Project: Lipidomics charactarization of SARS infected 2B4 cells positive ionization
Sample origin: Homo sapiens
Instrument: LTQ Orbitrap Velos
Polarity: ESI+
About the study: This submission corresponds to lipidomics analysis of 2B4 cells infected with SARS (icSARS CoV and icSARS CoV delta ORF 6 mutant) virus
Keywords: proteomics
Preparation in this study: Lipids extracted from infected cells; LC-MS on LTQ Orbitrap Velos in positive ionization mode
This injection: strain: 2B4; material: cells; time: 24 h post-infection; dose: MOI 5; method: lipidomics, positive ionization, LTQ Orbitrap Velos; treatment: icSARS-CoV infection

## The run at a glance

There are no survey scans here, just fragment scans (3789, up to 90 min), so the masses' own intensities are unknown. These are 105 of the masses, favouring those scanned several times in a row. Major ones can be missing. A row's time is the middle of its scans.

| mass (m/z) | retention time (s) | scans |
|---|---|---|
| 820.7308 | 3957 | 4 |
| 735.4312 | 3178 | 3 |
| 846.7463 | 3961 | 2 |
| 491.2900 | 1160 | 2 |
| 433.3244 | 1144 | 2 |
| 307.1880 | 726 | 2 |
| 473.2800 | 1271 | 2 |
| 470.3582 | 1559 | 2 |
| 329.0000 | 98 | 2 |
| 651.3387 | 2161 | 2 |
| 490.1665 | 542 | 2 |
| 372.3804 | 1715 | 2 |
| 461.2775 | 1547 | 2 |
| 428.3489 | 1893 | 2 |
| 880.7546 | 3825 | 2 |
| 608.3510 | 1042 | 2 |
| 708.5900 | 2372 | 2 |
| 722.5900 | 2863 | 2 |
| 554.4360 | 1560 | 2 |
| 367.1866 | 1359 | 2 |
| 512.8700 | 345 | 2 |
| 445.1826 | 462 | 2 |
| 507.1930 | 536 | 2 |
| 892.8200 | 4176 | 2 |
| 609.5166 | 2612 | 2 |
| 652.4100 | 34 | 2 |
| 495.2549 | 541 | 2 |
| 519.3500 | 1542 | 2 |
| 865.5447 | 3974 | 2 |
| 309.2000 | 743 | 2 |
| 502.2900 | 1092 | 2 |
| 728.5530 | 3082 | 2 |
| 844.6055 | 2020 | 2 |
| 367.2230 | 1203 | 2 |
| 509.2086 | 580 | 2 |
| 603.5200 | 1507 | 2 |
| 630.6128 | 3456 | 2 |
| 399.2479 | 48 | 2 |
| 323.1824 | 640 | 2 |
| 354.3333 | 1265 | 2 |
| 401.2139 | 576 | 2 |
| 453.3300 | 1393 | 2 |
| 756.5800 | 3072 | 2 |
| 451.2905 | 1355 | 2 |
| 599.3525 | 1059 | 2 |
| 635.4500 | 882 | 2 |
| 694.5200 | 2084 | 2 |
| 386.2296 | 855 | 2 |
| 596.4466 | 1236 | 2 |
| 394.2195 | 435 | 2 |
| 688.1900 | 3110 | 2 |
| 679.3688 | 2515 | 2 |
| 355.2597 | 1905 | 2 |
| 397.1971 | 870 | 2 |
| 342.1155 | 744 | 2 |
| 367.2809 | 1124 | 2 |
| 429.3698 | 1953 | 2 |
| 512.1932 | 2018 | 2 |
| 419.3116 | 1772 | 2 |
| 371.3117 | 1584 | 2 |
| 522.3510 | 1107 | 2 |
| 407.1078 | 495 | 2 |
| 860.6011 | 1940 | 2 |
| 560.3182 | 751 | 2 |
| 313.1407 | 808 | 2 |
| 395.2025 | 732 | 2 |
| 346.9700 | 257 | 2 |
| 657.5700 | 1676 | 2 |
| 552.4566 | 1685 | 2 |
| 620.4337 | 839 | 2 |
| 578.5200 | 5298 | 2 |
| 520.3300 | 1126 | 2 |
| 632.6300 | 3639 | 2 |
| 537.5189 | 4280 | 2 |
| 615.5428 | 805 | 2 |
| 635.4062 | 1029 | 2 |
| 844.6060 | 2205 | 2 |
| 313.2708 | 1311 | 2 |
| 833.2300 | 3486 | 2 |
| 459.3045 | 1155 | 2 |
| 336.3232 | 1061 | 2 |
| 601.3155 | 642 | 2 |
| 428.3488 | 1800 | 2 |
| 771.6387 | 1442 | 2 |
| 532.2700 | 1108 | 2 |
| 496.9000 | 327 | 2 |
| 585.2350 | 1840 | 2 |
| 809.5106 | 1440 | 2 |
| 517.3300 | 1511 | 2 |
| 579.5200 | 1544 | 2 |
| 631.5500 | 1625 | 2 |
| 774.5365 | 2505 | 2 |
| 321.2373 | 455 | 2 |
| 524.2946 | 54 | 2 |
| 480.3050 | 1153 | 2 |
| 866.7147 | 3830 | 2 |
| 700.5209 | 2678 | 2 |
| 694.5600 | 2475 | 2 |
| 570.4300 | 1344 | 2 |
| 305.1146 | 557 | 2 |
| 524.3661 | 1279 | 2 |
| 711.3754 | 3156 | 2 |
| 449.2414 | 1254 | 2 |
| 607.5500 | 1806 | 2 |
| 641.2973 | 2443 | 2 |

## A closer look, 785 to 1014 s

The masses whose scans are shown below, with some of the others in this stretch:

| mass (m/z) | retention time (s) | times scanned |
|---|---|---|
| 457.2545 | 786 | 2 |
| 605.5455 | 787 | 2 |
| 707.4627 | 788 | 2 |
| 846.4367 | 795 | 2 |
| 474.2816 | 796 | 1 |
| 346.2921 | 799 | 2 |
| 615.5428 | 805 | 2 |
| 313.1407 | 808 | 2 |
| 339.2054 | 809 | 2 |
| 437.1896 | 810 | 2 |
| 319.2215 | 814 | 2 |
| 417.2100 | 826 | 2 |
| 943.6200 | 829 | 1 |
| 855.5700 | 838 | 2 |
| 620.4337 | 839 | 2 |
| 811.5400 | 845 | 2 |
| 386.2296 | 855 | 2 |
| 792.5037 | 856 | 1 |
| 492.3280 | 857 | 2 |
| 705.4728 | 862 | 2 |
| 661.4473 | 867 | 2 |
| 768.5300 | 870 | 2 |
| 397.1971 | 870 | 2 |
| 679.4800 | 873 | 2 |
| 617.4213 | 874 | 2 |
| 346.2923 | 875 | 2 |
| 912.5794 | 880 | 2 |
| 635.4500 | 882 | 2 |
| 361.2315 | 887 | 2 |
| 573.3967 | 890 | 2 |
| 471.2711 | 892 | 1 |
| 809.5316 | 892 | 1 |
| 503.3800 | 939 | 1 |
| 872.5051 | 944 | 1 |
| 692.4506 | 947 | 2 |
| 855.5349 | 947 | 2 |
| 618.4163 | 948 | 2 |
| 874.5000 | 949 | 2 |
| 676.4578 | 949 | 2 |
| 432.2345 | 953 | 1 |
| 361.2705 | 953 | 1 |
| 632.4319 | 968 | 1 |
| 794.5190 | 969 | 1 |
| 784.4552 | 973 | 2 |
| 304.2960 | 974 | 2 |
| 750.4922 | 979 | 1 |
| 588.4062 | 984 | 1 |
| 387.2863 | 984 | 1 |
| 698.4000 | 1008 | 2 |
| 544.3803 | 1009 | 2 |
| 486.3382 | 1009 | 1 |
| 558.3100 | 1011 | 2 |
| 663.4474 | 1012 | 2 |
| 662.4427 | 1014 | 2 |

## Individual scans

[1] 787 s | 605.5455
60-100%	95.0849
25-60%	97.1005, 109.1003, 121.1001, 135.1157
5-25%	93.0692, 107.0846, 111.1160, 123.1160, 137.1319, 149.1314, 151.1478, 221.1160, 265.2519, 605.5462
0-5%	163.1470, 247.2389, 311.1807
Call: The ion is C39H73O4+. Confidence 1.00. Likely class: Glycerolipids.
Assigned peaks:
  93.0692 C7H9+
  95.0849 C7H11+
  97.1005 C7H13+
  107.0846 C8H11+
  109.1003 C8H13+
  111.1160 C8H15+
  121.1001 C9H13+
  123.1160 C9H15+
  135.1157 C10H15+
  137.1319 C10H17+
  149.1314 C11H17+
  151.1478 C11H19+
  163.1470 C12H19+
  221.1160 C13H17O3+
  605.5462 C39H73O4+ precursor

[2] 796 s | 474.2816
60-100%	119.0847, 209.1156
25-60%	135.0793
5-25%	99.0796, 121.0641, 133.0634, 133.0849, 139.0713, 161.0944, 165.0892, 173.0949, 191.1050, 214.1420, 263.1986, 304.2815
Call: Ion C27H40NO6+, likely [M+NH4]+ of C27H36O6; structure open. Confidence 0.85. Likely class: Benzene and substituted derivatives.
Assigned peaks:
  99.0796 C6H11O+
  119.0847 C9H11+
  121.0641 C8H9O+
  133.0634 C9H9O+
  135.0793 C9H11O+
  161.0944 C11H13O+
  165.0892 C10H13O2+
  173.0949 C12H13O+
  191.1050 C12H15O2+
  209.1156 C12H17O3+
  214.1420 C11H20NO3+
  263.1986 C17H27O2+

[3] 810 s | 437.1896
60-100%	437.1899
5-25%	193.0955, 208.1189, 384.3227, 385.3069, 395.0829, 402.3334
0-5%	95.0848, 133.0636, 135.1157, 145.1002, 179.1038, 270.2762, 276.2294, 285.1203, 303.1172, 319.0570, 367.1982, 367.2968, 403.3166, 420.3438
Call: Ion formula probably C24H30NaO6+. This scan alone may not settle the call.

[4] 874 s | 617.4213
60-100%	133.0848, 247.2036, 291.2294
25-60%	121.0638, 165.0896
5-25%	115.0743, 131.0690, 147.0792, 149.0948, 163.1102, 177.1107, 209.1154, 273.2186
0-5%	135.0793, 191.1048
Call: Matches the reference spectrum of Nonoxynol-9. Formula C33H60O10, ion [M+H]+, structure CCCCCCCCCc1ccc(OCCOCCOCCOCCOCCOCCOCCOCCOCCO)cc1. Compound class: Benzenoids > Phenol ethers.
Assigned peaks:
  121.0638 C8H9O+
  133.0848 C6H13O3+ from *CCOCCOCCO
  147.0792 C10H11O+
  149.0948 C10H13O+
  165.0896 C10H13O2+
  177.1107 C8H17O4+ from *CCOCCOCCOCCO
  247.2036 C17H27O+ from *CCOc1ccc(CCCCCCCCC)cc1
  273.2186 C19H29O+
  291.2294 C19H31O2+ from *CCOCCOc1ccc(CCCCCCCCC)cc1

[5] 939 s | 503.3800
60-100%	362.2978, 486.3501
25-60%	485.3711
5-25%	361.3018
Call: Ion formula probably C30H51N2O4+.

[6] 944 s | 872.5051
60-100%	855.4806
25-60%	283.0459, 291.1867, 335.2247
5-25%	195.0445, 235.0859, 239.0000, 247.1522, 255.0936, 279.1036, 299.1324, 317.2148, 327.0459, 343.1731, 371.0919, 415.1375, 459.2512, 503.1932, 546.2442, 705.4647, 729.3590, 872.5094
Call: Ion formula probably C48H74NO13+. This scan alone may not settle the call. Confidence 0.70.
Assigned peaks:
  247.1522 C12H23O5+
  283.0459 C15H9NO5+•
  299.1324 C11H23O9+
  327.0459 C17H11O7+
  343.1731 C17H27O7+
  705.4647 C44H65O7+
  855.4806 C48H71O13+
  872.5094 C48H74NO13+ precursor

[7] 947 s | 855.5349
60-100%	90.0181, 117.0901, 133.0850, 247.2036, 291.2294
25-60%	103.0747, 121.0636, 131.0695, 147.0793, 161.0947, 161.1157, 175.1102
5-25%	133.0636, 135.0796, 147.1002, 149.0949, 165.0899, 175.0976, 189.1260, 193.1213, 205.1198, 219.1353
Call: Fragments with one fitting formula: 165.0899 C10H13O2+, 161.1157 C8H17O3+, 149.0949 C10H13O+, 147.1002 C7H15O3+, 135.0796 C9H11O+, 133.0850 C6H13O3+, 131.0695 C6H11O3+, 121.0636 C8H9O+, 117.0901 C6H13O2+, 103.0747 C5H11O2+. Often a marker: 133.0850 (polyethylene glycol unit); isomers are possible.

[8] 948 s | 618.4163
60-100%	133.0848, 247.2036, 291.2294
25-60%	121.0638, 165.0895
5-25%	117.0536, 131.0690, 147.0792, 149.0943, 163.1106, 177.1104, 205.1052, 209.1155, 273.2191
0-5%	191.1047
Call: Ion C32H60NO10+, likely [M+NH4]+ of C32H56O10; structure open. Confidence 0.92. Likely class: Benzene and substituted derivatives.
Assigned peaks:
  117.0536 C5H9O3+
  121.0638 C8H9O+
  131.0690 C6H11O3+
  133.0848 C6H13O3+
  147.0792 C10H11O+
  149.0943 C10H13O+
  163.1106 C11H15O+
  165.0895 C10H13O2+
  177.1104 C8H17O4+
  191.1047 C12H15O2+
  205.1052 C9H17O5+
  209.1155 C12H17O3+
  247.2036 C17H27O+
  273.2191 C19H29O+
  291.2294 C19H31O2+
Ranked candidates for C32H56O10 [M+NH4]+:
  CCCCCCCCCc1ccc(OCCOCCOCCOCCOCCOCCOCCOCCC(=O)O)cc1 (48%)
  CCCCCCCCCc1ccc(OCCOCCOCCOCCOCCOCCOCCOCC(=O)OC)cc1 (6%)
  not listed (46%)

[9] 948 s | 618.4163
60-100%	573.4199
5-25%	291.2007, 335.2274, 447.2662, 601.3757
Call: The ion is C32H60NO10+. This scan alone may not settle the call. Confidence 0.91.

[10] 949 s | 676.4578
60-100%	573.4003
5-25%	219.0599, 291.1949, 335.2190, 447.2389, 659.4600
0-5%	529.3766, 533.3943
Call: The ion is C35H66NO11+. This scan alone may not settle the call.

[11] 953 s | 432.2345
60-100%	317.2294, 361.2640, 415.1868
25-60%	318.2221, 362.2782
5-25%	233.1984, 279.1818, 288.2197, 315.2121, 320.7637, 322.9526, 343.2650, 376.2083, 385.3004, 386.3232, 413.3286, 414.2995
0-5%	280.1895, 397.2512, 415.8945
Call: Ion formula probably C24H34NO6+. This scan alone may not settle the call. Much of the strong signal is not assigned to this ion.

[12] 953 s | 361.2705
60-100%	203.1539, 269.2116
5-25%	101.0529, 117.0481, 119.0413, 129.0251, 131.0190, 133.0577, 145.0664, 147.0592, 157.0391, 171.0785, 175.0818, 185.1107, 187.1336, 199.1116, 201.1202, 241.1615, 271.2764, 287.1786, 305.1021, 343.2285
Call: Ion formula probably C23H37O3+. Much of the strong signal is not assigned to this ion.

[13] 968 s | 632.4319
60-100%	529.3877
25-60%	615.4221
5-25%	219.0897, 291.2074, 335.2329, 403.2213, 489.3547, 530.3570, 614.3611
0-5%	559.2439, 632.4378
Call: Ion formula probably C33H62NO10+. This scan alone may not settle the call. Much of the strong signal is not assigned to this ion.

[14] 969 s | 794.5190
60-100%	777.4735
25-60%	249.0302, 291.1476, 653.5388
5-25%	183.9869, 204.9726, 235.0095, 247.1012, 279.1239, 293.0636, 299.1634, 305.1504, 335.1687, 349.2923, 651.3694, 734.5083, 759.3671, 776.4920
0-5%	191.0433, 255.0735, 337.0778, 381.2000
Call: The ion is C40H76NO14+. This scan alone may not settle the call.

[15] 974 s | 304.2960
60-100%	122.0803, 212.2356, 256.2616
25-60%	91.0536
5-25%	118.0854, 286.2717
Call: Fragments with one fitting formula: 118.0854 C5H12NO2+, 91.0536 C7H7+. Often a marker: 91.0536 (benzyl or tropylium); isomers are possible.

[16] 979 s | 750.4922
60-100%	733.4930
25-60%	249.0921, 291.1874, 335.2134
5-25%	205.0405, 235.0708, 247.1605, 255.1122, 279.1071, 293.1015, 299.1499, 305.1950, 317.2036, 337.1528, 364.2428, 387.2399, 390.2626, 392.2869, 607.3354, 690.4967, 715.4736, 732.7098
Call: The ion is C38H72NO13+. This scan alone may not settle the call.

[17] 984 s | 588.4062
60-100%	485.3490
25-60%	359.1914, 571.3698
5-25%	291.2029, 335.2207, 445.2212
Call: Ion formula probably C31H58NO9+. This scan alone may not settle the call.

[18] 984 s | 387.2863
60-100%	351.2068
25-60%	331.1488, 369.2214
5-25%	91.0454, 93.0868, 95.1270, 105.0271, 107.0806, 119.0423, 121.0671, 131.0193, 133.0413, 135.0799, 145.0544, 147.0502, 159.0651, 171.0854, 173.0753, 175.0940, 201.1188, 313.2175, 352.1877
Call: The ion is C25H39O3+. This scan alone may not settle the call. Much of the strong signal is not assigned to this ion.

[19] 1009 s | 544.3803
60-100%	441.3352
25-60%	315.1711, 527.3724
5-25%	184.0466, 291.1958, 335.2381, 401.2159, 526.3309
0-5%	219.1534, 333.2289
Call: Ion formula probably C29H54NO8+. This scan alone may not settle the call. Much of the strong signal is not assigned to this ion.

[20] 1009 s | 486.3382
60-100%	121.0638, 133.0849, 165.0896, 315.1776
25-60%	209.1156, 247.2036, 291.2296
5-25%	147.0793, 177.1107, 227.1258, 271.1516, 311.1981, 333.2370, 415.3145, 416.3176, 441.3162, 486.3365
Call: Ion C26H48NO7+, likely [M+NH4]+ of C26H44O7; structure open. Confidence 0.71.
Assigned peaks:
  121.0638 C8H9O+
  147.0793 C10H11O+
  165.0896 C10H13O2+
  209.1156 C12H17O3+
  227.1258 C12H19O4+
  247.2036 C17H27O+
  271.1516 C14H23O5+
  291.2296 C19H31O2+
  315.1776 C16H27O6+
  441.3162 C25H45O6+
  486.3365 C26H48NO7+ precursor
Ranked candidates for C26H44O7 [M+NH4]+:
  CCCCCCCCCc1ccc(OCCOCCOCCOCCOCCC(=O)O)cc1 (12%)
  not listed (88%)

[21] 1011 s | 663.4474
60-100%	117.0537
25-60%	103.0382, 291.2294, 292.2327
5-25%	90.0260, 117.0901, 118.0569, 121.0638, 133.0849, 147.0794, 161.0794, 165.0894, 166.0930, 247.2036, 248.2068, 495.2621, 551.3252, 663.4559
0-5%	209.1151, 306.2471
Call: Ion formula probably C42H64O4P+. This scan alone may not settle the call.

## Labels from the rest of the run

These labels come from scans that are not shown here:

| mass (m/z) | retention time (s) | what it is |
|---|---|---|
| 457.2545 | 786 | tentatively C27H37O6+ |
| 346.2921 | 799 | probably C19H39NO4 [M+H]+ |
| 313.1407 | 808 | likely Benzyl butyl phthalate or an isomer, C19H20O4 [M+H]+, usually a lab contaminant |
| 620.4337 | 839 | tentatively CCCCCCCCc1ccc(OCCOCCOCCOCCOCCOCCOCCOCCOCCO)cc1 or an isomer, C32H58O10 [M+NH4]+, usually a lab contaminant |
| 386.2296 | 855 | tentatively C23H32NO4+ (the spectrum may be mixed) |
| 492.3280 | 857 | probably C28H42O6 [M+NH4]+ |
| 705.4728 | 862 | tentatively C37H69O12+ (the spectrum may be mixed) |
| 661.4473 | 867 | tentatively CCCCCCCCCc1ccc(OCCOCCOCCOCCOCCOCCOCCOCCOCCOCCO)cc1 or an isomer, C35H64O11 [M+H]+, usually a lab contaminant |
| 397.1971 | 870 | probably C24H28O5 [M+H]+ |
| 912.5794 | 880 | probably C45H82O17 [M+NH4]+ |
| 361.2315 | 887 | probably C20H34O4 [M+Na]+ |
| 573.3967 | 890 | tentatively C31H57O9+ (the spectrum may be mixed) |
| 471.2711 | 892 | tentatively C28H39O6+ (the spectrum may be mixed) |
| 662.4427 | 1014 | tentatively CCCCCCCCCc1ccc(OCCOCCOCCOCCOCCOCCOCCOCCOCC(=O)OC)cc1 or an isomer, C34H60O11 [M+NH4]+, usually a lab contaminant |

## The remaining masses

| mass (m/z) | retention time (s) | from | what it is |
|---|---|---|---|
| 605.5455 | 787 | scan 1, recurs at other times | C39H73O4+ (perhaps background, or a peak's tail) |
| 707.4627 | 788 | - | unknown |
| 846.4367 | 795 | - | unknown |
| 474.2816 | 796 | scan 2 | probably C27H36O6 [M+NH4]+ |
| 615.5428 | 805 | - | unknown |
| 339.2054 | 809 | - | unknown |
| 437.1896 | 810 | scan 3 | tentatively C24H30NaO6+ |
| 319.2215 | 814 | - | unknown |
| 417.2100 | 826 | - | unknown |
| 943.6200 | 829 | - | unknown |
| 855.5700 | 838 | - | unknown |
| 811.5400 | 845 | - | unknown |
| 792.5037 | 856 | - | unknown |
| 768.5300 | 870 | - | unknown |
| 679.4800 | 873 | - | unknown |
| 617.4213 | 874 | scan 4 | putatively Nonoxynol-9, C33H60O10 [M+H]+, usually a lab contaminant |
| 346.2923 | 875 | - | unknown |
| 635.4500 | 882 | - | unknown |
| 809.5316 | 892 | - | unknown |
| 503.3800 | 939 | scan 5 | tentatively C30H51N2O4+ |
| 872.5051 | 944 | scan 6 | tentatively C48H74NO13+ |
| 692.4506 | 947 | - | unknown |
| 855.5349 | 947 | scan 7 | unknown |
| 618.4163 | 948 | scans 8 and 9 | probably C32H56O10 [M+NH4]+ |
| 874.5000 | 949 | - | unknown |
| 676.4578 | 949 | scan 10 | probably C35H66NO11+, in a PEG-type series, so probably a contaminant |
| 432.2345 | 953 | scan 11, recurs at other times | tentatively C24H34NO6+ (the spectrum may be mixed) (perhaps background, or a peak's tail) |
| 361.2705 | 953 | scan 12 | tentatively C23H37O3+ (the spectrum may be mixed) |
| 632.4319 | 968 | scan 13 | tentatively C33H62NO10+ (the spectrum may be mixed), in a PEG-type series, so probably a contaminant |
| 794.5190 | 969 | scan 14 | probably C40H76NO14+ |
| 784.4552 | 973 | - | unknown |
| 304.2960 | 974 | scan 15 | unknown |
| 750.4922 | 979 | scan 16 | probably C38H72NO13+ |
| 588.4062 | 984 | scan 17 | tentatively C31H58NO9+, in a PEG-type series, so probably a contaminant |
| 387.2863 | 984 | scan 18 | probably C25H39O3+ (the spectrum may be mixed) |
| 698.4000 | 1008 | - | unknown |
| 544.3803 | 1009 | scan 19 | tentatively C29H54NO8+ (the spectrum may be mixed), in a PEG-type series, so probably a contaminant |
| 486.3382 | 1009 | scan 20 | probably C26H44O7 [M+NH4]+ |
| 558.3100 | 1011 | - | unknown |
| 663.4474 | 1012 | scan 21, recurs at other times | tentatively C42H64O4P+ (perhaps background, or a peak's tail) |